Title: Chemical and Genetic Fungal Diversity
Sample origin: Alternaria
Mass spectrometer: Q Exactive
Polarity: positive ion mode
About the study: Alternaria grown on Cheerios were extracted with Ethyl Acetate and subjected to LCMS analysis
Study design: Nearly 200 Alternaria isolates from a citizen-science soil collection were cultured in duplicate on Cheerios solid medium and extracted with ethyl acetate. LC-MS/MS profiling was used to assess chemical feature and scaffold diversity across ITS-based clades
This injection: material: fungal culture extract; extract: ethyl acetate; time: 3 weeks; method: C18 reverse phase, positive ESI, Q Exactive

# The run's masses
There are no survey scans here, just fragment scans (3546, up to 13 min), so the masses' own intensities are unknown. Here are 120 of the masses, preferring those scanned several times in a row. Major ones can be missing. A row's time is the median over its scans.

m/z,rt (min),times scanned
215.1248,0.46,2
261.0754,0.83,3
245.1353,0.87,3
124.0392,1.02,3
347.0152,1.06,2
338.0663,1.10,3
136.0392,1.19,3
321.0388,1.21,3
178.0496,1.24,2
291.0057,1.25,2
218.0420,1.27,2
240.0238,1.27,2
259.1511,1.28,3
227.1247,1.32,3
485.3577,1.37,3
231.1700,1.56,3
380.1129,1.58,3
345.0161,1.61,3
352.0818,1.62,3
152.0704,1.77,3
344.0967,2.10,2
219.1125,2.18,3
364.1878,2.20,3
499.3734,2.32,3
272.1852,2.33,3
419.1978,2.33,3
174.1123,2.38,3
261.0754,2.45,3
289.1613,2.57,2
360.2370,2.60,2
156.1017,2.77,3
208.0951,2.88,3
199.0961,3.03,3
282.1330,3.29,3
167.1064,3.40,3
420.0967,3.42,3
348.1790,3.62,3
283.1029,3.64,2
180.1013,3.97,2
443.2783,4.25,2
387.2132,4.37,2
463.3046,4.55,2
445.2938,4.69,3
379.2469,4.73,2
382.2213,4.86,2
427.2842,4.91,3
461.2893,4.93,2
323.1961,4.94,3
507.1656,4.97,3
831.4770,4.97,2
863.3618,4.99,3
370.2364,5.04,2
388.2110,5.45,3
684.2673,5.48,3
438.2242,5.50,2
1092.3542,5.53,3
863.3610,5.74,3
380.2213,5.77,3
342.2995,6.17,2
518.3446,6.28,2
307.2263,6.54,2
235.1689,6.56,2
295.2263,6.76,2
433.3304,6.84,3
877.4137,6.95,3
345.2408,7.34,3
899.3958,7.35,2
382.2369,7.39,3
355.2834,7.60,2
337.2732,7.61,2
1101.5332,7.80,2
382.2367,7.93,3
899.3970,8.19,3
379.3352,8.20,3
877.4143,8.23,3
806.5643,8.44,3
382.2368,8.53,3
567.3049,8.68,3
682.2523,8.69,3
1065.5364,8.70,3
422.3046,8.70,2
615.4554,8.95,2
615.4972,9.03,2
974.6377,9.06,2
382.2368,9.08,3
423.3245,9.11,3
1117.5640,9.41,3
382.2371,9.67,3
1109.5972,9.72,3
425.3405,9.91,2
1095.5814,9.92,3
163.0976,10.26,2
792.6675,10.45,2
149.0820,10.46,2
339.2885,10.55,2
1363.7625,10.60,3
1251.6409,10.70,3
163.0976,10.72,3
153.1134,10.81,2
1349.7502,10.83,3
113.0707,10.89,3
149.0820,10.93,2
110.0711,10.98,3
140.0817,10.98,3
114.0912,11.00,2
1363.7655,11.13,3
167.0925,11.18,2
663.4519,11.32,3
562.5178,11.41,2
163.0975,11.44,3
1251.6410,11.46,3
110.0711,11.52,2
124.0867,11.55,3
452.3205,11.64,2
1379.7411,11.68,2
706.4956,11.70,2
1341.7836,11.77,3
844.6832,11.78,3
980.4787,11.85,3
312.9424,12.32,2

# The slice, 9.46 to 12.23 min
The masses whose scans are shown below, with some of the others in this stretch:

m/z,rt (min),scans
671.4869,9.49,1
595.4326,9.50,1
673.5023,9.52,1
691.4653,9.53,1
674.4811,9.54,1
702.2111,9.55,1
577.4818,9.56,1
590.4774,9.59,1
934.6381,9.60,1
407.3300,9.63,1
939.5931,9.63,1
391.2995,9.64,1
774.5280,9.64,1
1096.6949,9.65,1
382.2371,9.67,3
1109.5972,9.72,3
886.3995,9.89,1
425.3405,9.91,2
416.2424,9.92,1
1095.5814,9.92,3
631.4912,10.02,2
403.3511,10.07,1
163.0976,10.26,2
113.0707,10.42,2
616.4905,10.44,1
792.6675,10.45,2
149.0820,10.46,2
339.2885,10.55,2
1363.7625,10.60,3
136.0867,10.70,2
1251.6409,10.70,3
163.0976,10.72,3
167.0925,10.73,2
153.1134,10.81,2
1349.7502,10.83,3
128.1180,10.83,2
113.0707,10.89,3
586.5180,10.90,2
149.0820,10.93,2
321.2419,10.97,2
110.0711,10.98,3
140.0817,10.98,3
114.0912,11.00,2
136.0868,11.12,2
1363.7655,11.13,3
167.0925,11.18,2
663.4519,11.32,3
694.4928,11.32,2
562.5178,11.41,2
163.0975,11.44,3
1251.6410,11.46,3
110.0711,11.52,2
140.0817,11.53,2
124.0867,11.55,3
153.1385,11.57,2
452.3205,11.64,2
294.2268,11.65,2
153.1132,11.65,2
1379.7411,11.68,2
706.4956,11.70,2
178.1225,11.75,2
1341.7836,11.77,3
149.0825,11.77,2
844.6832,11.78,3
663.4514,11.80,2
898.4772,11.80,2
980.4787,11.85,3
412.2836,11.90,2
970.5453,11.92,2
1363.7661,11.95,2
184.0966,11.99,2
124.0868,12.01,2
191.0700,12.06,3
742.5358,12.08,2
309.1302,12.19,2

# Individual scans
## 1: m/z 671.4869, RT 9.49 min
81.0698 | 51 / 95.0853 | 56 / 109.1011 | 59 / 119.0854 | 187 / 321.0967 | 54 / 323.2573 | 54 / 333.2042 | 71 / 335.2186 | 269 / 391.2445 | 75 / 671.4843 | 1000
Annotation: Tentative composition C39H68NaO7+. A better scan would help confirm this.
Annotated peaks: m/z 81.0698 C6H9+; m/z 95.0853 C7H11+; m/z 109.1011 C8H13+; m/z 119.0854 C9H11+; m/z 323.2573 C20H35O3+; m/z 333.2042 C18H30NaO4+; m/z 335.2186 C18H32NaO4+; m/z 391.2445 C21H36NaO5+; m/z 671.4843 precursor

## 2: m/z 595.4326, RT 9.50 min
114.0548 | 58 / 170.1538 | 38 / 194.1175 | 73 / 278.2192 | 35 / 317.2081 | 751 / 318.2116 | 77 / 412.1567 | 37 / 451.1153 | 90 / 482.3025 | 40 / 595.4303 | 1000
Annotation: Tentative composition C36H60NaO5+. Another ion of the same compound would help confirm this.
Annotated peaks: m/z 317.2081 C18H30NaO3+; m/z 595.4303 precursor

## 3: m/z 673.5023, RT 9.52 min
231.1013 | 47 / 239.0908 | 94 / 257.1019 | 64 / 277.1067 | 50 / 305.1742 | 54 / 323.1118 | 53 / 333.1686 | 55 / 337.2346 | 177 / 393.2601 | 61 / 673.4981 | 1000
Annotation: Tentative composition C39H70NaO7+.
Annotated peaks: m/z 231.1013 C14H15O3+; m/z 239.0908 C12H15O5+; m/z 257.1019 C12H17O6+; m/z 277.1067 C15H17O5+; m/z 305.1742 C18H25O4+; m/z 333.1686 C19H25O5+; m/z 337.2346 C18H34NaO4+; m/z 393.2601 C21H38NaO5+; m/z 673.4981 precursor

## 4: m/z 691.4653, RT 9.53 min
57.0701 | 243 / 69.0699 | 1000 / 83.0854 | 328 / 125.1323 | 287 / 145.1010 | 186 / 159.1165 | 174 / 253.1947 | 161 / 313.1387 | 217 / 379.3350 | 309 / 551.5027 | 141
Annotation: By mass alone: 159.1165 C12H15+, 145.1010 C11H13+, 125.1323 C9H17+, 83.0854 C6H11+, 69.0699 C5H9+, 57.0701 C4H9+. No confident formula. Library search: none.

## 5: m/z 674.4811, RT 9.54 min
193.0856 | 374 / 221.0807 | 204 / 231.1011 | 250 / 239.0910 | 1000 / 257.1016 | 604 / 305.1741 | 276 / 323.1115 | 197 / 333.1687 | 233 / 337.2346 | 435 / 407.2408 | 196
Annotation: No confident formula. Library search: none.

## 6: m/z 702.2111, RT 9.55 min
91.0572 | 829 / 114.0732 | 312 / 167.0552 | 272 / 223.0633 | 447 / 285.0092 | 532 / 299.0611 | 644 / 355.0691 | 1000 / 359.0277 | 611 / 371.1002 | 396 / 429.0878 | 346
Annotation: Likely siloxane background ion.

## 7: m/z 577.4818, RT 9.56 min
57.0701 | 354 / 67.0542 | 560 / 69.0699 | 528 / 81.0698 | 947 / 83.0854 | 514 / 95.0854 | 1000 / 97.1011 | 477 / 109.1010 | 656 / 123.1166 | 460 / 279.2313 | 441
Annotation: Tentative composition C36H65O5+. A better scan would help confirm this.
Annotated peaks: m/z 57.0701 C4H9+; m/z 67.0542 C5H7+; m/z 69.0699 C5H9+; m/z 81.0698 C6H9+; m/z 83.0854 C6H11+; m/z 95.0854 C7H11+; m/z 97.1011 C7H13+; m/z 109.1010 C8H13+; m/z 123.1166 C9H15+; m/z 279.2313 C18H31O2+

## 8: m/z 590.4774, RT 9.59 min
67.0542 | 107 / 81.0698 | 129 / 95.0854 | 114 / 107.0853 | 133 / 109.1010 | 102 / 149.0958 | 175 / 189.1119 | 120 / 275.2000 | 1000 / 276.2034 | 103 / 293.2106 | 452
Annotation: Ion C36H64NO5+, likely [M+NH4]+ of C36H60O5; structure open. A better scan would help confirm this.
Annotated peaks: m/z 67.0542 C5H7+; m/z 81.0698 C6H9+; m/z 95.0854 C7H11+; m/z 107.0853 C8H11+; m/z 109.1010 C8H13+; m/z 149.0958 C10H13O+; m/z 189.1119 C9H17O4+; m/z 275.2000 C18H27O2+; m/z 293.2106 C18H29O3+

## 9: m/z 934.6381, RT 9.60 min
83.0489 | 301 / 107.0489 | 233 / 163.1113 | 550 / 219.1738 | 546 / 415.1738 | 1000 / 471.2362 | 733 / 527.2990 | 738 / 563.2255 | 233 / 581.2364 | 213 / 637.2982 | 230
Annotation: [M+NH4]+ of C56H84O10, probably CC(C)(C)c1cc(CCC(=O)OCC(CO)(COC(=O)CCc2cc(C(C)(C)C)c(O)c(C(C)(C)C)c2)COC(=O)CCc2cc(C(C)(C)C)c(O)c(C(C)(C)C)c2)cc(C(C)(C)C)c1O.
Annotated peaks: m/z 83.0489 C5H7O+; m/z 107.0489 C7H7O+ hydroxybenzyl; m/z 163.1113 C11H15O+; m/z 219.1738 C15H23O+ from *Cc1cc(C(C)(C)C)c(O)c(C(C)(C)C)c1; m/z 415.1738 C23H27O7+; m/z 471.2362 C27H35O7+; m/z 527.2990 C31H43O7+; m/z 581.2364 C32H37O10+; m/z 637.2982 C36H45O10+
Structure candidates for C56H84O10 [M+NH4]+, most likely first: CC(C)(C)c1cc(CCC(=O)OCC(CO)(COC(=O)CCc2cc(C(C)(C)C)c(O)c(C(C)(C)C)c2)COC(=O)CCc2cc(C(C)(C)C)c(O)c(C(C)(C)C)c2)cc(C(C)(C)C)c1O 75%; something else 25%

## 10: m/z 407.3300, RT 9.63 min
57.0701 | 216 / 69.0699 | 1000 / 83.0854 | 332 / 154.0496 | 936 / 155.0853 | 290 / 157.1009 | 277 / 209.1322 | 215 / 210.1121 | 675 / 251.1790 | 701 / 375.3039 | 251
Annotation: Tentative composition C29H43O+.
Annotated peaks: m/z 57.0701 C4H9+; m/z 69.0699 C5H9+; m/z 83.0854 C6H11+; m/z 155.0853 C12H11+; m/z 157.1009 C12H13+; m/z 209.1322 C16H17+; m/z 251.1790 C19H23+; m/z 375.3039 C28H39+
Structure candidates for C29H46O3 [M+H-2H2O]+, most likely first: COC1C=C2C(=CCC3(C)C2CCC3C(C)C=CC(C)C(C)C)C2(C)CCC(O)CC12O 17%; something else 83%

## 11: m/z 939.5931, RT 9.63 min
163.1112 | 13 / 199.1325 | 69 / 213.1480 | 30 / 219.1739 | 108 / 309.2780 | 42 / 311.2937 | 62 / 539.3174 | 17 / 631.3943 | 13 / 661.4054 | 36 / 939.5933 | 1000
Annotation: Comes out with scan 9, and the two masses fit one molecule, C56H84O10, as [M+NH4]+ there and [M+Na]+ here. [M+Na]+ of C56H84O10; best candidate, uncertain: CC(C)(C)c1cc(CCC(=O)OCC(CO)(COC(=O)CCc2cc(C(C)(C)C)c(O)c(C(C)(C)C)c2)COC(=O)CCc2cc(C(C)(C)C)c(O)c(C(C)(C)C)c2)cc(C(C)(C)C)c1O.
Annotated peaks: m/z 163.1112 C11H15O+; m/z 199.1325 C11H19O3+; m/z 213.1480 C12H21O3+; m/z 219.1739 C15H23O+; m/z 309.2780 C20H37O2+; m/z 311.2937 C20H39O2+; m/z 539.3174 C27H48NaO9+; m/z 631.3943 C38H56NaO6+; m/z 661.4054 C39H58NaO7+; m/z 939.5933 precursor
Structure candidates for C56H84O10 [M+Na]+, most likely first: CC(C)(C)c1cc(CCC(=O)OCC(CO)(COC(=O)CCc2cc(C(C)(C)C)c(O)c(C(C)(C)C)c2)COC(=O)CCc2cc(C(C)(C)C)c(O)c(C(C)(C)C)c2)cc(C(C)(C)C)c1O 55%; something else 45%

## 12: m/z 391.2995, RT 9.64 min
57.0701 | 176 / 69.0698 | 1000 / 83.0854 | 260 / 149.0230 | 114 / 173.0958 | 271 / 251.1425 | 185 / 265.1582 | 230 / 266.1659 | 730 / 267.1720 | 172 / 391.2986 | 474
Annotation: By mass alone: 83.0854 C6H11+, 69.0698 C5H9+, 57.0701 C4H9+. Tentative formulas, best first: C28H39O+ 0.43. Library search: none.

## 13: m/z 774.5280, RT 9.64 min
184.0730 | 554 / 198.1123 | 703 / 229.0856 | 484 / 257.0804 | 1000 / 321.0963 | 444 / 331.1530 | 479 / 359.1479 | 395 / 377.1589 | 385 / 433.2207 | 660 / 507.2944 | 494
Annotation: No confident formula. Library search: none.

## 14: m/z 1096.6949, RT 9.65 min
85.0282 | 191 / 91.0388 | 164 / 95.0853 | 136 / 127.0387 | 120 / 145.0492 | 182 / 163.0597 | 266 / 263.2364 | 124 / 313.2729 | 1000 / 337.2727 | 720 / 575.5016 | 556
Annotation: By mass alone: 163.0597 C6H11O5+, 145.0492 C6H9O4+, 127.0387 C6H7O3+, 95.0853 C7H11+, 91.0388 C3H7O3+, 85.0282 C4H5O2+. No confident formula. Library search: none.

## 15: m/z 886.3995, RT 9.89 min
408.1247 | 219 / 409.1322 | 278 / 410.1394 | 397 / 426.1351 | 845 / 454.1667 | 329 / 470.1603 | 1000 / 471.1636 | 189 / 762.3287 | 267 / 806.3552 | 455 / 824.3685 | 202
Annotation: No confident formula. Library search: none.

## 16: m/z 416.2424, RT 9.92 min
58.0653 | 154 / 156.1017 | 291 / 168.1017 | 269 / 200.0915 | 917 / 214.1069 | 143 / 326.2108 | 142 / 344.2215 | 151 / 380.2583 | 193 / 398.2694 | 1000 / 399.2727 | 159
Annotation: Ion C24H34NO5+, likely [M+H]+ of C24H33NO5; structure open.
Annotated peaks: m/z 58.0653 C3H8N+; m/z 156.1017 C8H14NO2+; m/z 168.1017 C9H14NO2+; m/z 200.0915 C9H14NO4+; m/z 214.1069 C10H16NO4+; m/z 326.2108 C21H28NO2+; m/z 344.2215 C21H30NO3+

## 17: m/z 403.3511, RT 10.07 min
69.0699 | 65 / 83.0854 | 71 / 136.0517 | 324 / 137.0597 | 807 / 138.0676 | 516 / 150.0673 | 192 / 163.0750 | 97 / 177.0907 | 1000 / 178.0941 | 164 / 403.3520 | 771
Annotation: By mass alone: 137.0597 C8H9O2+, 83.0854 C6H11+, 69.0699 C5H9+. Tentative formulas, best first: C22H47N2O4+ 0.17. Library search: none.

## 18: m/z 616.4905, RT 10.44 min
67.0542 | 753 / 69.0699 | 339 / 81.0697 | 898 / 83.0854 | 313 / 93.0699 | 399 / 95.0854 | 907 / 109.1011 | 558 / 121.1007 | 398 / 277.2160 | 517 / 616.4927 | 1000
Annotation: Tentative composition C38H66NO5+.
Annotated peaks: m/z 67.0542 C5H7+; m/z 69.0699 C5H9+; m/z 81.0697 C6H9+; m/z 83.0854 C6H11+; m/z 93.0699 C7H9+; m/z 95.0854 C7H11+; m/z 109.1011 C8H13+; m/z 121.1007 C9H13+; m/z 277.2160 C18H29O2+; m/z 616.4927 precursor

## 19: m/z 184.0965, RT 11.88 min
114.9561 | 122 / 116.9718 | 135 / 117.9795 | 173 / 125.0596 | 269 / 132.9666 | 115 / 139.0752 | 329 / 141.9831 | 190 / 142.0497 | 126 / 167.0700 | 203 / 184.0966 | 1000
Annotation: Ion formula C9H14NO3+; adduct and structure open.

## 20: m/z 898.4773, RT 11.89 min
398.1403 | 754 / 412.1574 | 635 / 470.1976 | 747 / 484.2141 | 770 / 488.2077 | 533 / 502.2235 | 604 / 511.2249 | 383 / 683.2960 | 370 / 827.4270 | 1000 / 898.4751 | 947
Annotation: No confident formula. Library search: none.

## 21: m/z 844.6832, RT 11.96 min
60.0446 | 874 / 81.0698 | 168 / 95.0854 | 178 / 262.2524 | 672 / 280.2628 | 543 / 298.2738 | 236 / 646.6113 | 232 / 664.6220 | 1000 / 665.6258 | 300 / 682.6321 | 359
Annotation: Tentatively the lipid HexCer 42:1;O4 (C48H93NO10, [M+H]+).
Annotated peaks: m/z 60.0446 C2H6NO+; m/z 81.0698 C6H9+; m/z 95.0854 C7H11+; m/z 262.2524 C18H32N+; m/z 280.2628 C18H34NO+; m/z 298.2738 C18H36NO2+; m/z 646.6113 C42H80NO3+; m/z 664.6220 C42H82NO4+; m/z 682.6321 C42H84NO5+

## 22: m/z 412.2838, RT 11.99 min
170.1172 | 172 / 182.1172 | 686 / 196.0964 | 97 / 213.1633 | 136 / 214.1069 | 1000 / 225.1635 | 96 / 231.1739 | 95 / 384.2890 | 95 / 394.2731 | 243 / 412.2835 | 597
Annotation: Ion formula C26H38NO3+; adduct and structure open. Class: Prenol lipids.
Annotated peaks: m/z 170.1172 C9H16NO2+; m/z 182.1172 C10H16NO2+; m/z 196.0964 C10H14NO3+; m/z 213.1633 C16H21+; m/z 225.1635 C17H21+; m/z 231.1739 C16H23O+; m/z 384.2890 C25H38NO2+; m/z 394.2731 C26H36NO2+; m/z 412.2835 precursor

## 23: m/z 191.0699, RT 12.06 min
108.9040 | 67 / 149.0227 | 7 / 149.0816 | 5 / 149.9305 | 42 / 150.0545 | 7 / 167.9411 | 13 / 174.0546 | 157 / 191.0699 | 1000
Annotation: Tentative composition C11H11O3+. Possibly formed in the source.

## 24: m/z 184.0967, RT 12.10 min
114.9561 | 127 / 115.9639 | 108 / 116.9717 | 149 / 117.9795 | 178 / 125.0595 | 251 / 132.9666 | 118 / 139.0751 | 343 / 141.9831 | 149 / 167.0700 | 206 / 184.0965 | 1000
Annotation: Ion formula C9H14NO3+; adduct and structure open.

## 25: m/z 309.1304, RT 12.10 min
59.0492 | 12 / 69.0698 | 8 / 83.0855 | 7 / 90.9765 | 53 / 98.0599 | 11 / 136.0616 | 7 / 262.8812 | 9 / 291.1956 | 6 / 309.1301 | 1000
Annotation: Tentative composition C14H22NaO6+. A better scan would help confirm this.

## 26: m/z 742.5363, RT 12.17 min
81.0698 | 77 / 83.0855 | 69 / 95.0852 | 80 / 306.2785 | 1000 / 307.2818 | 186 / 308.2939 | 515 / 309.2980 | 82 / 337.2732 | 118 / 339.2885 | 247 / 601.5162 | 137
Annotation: Tentatively LNAPE 18:1/N-18:2, CCCCCC=CCC=CCCCCCCCC(=O)NCCOP(=O)(O)OCC(O)COC(=O)CCCCCCCC=CCCCCCCCC or a related isomer (C41H76NO8P, [M+H]+).
Annotated peaks: m/z 81.0698 C6H9+; m/z 83.0855 C6H11+; m/z 95.0852 C7H11+; m/z 306.2785 C20H36NO+; m/z 308.2939 C20H38NO+; m/z 337.2732 C21H37O3+; m/z 339.2885 C21H39O3+; m/z 601.5162 C39H69O4+

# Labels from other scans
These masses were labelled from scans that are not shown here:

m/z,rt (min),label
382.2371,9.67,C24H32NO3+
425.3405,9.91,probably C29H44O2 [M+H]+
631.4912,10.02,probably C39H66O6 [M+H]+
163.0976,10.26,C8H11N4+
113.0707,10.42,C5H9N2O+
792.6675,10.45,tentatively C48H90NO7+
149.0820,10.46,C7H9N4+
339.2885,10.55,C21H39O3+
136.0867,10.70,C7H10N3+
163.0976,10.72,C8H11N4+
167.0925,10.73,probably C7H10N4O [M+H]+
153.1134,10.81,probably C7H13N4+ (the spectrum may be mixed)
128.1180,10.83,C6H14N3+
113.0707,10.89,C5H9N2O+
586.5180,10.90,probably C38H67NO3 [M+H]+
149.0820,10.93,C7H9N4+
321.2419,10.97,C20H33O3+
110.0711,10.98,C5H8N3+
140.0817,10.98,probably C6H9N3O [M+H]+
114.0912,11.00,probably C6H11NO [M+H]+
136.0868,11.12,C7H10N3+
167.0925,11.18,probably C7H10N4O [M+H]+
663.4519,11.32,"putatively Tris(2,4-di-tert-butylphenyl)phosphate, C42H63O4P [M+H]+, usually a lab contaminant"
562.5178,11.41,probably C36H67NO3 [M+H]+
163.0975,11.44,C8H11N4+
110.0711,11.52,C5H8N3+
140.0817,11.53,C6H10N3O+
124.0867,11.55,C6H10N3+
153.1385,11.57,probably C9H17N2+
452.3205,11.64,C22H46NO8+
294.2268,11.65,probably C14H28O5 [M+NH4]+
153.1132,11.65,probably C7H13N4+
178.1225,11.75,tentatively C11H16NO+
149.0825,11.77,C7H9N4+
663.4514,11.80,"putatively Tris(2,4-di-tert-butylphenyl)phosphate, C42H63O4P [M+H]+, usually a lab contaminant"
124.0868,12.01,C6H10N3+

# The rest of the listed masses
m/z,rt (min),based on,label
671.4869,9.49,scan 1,tentatively C39H68NaO7+
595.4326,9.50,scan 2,tentatively C36H60NaO5+
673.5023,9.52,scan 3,tentatively C39H70NaO7+
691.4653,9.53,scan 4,unknown
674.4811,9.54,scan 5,unknown
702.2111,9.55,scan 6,probably a siloxane background ion
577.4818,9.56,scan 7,tentatively C36H65O5+
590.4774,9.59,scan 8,probably C36H60O5 [M+NH4]+
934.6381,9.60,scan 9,"likely CC(C)(C)c1cc(CCC(=O)OCC(CO)(COC(=O)CCc2cc(C(C)(C)C)c(O)c(C(C)(C)C)c2)COC(=O)CCc2cc(C(C)(C)C)c(O)c(C(C)(C)C)c2)cc(C(C)(C)C)c1O, C56H84O10 [M+NH4]+, usually a lab contaminant"
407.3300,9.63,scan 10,tentatively C29H43O+
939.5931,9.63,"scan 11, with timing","probably [M+Na]+ of the molecule that gives 934.6381 (C56H84O10), usually a lab contaminant"
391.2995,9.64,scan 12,unknown
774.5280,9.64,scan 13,unknown
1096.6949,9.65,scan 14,unknown
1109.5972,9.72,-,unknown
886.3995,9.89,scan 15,unknown
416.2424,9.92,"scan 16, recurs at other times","probably C24H33NO5 [M+H]+ (perhaps background, or a peak's tail)"
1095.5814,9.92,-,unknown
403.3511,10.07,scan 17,unknown
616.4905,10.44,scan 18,tentatively C38H66NO5+
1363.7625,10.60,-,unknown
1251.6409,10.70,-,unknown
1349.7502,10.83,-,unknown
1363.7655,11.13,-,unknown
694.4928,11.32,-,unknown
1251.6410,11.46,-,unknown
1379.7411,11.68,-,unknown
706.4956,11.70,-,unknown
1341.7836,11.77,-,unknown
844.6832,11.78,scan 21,"tentatively HexCer 42:1;O4, C48H93NO10 [M+H]+"
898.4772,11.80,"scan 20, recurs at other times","unknown (perhaps background, or a peak's tail)"
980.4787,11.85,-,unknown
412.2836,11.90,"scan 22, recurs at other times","C26H38NO3+ (perhaps background, or a peak's tail)"
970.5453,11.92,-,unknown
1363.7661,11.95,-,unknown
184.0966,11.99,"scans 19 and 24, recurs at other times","probably C9H14NO3+ (perhaps background, or a peak's tail)"
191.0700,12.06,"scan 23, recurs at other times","tentatively C11H11O3+ (perhaps background, or a peak's tail)"
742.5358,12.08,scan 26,"tentatively LNAPE 18:1/N-18:2 or an isomer, C41H76NO8P [M+H]+"
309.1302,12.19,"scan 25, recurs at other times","tentatively C14H22NaO6+ (perhaps background, or a peak's tail)"

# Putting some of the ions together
- At 9.60 min, 2 masses probably come from one molecule, likely CC(C)(C)c1cc(CCC(=O)OCC(CO)(COC(=O)CCc2cc(C(C)(C)C)c(O)c(C(C)(C)C)c2)COC(=O)CCc2cc(C(C)(C)C)c(O)c(C(C)(C)C)c2)cc(C(C)(C)C)c1O (C56H84O10), usually a lab contaminant: 934.6381 [M+NH4]+ and 939.5931 [M+Na]+.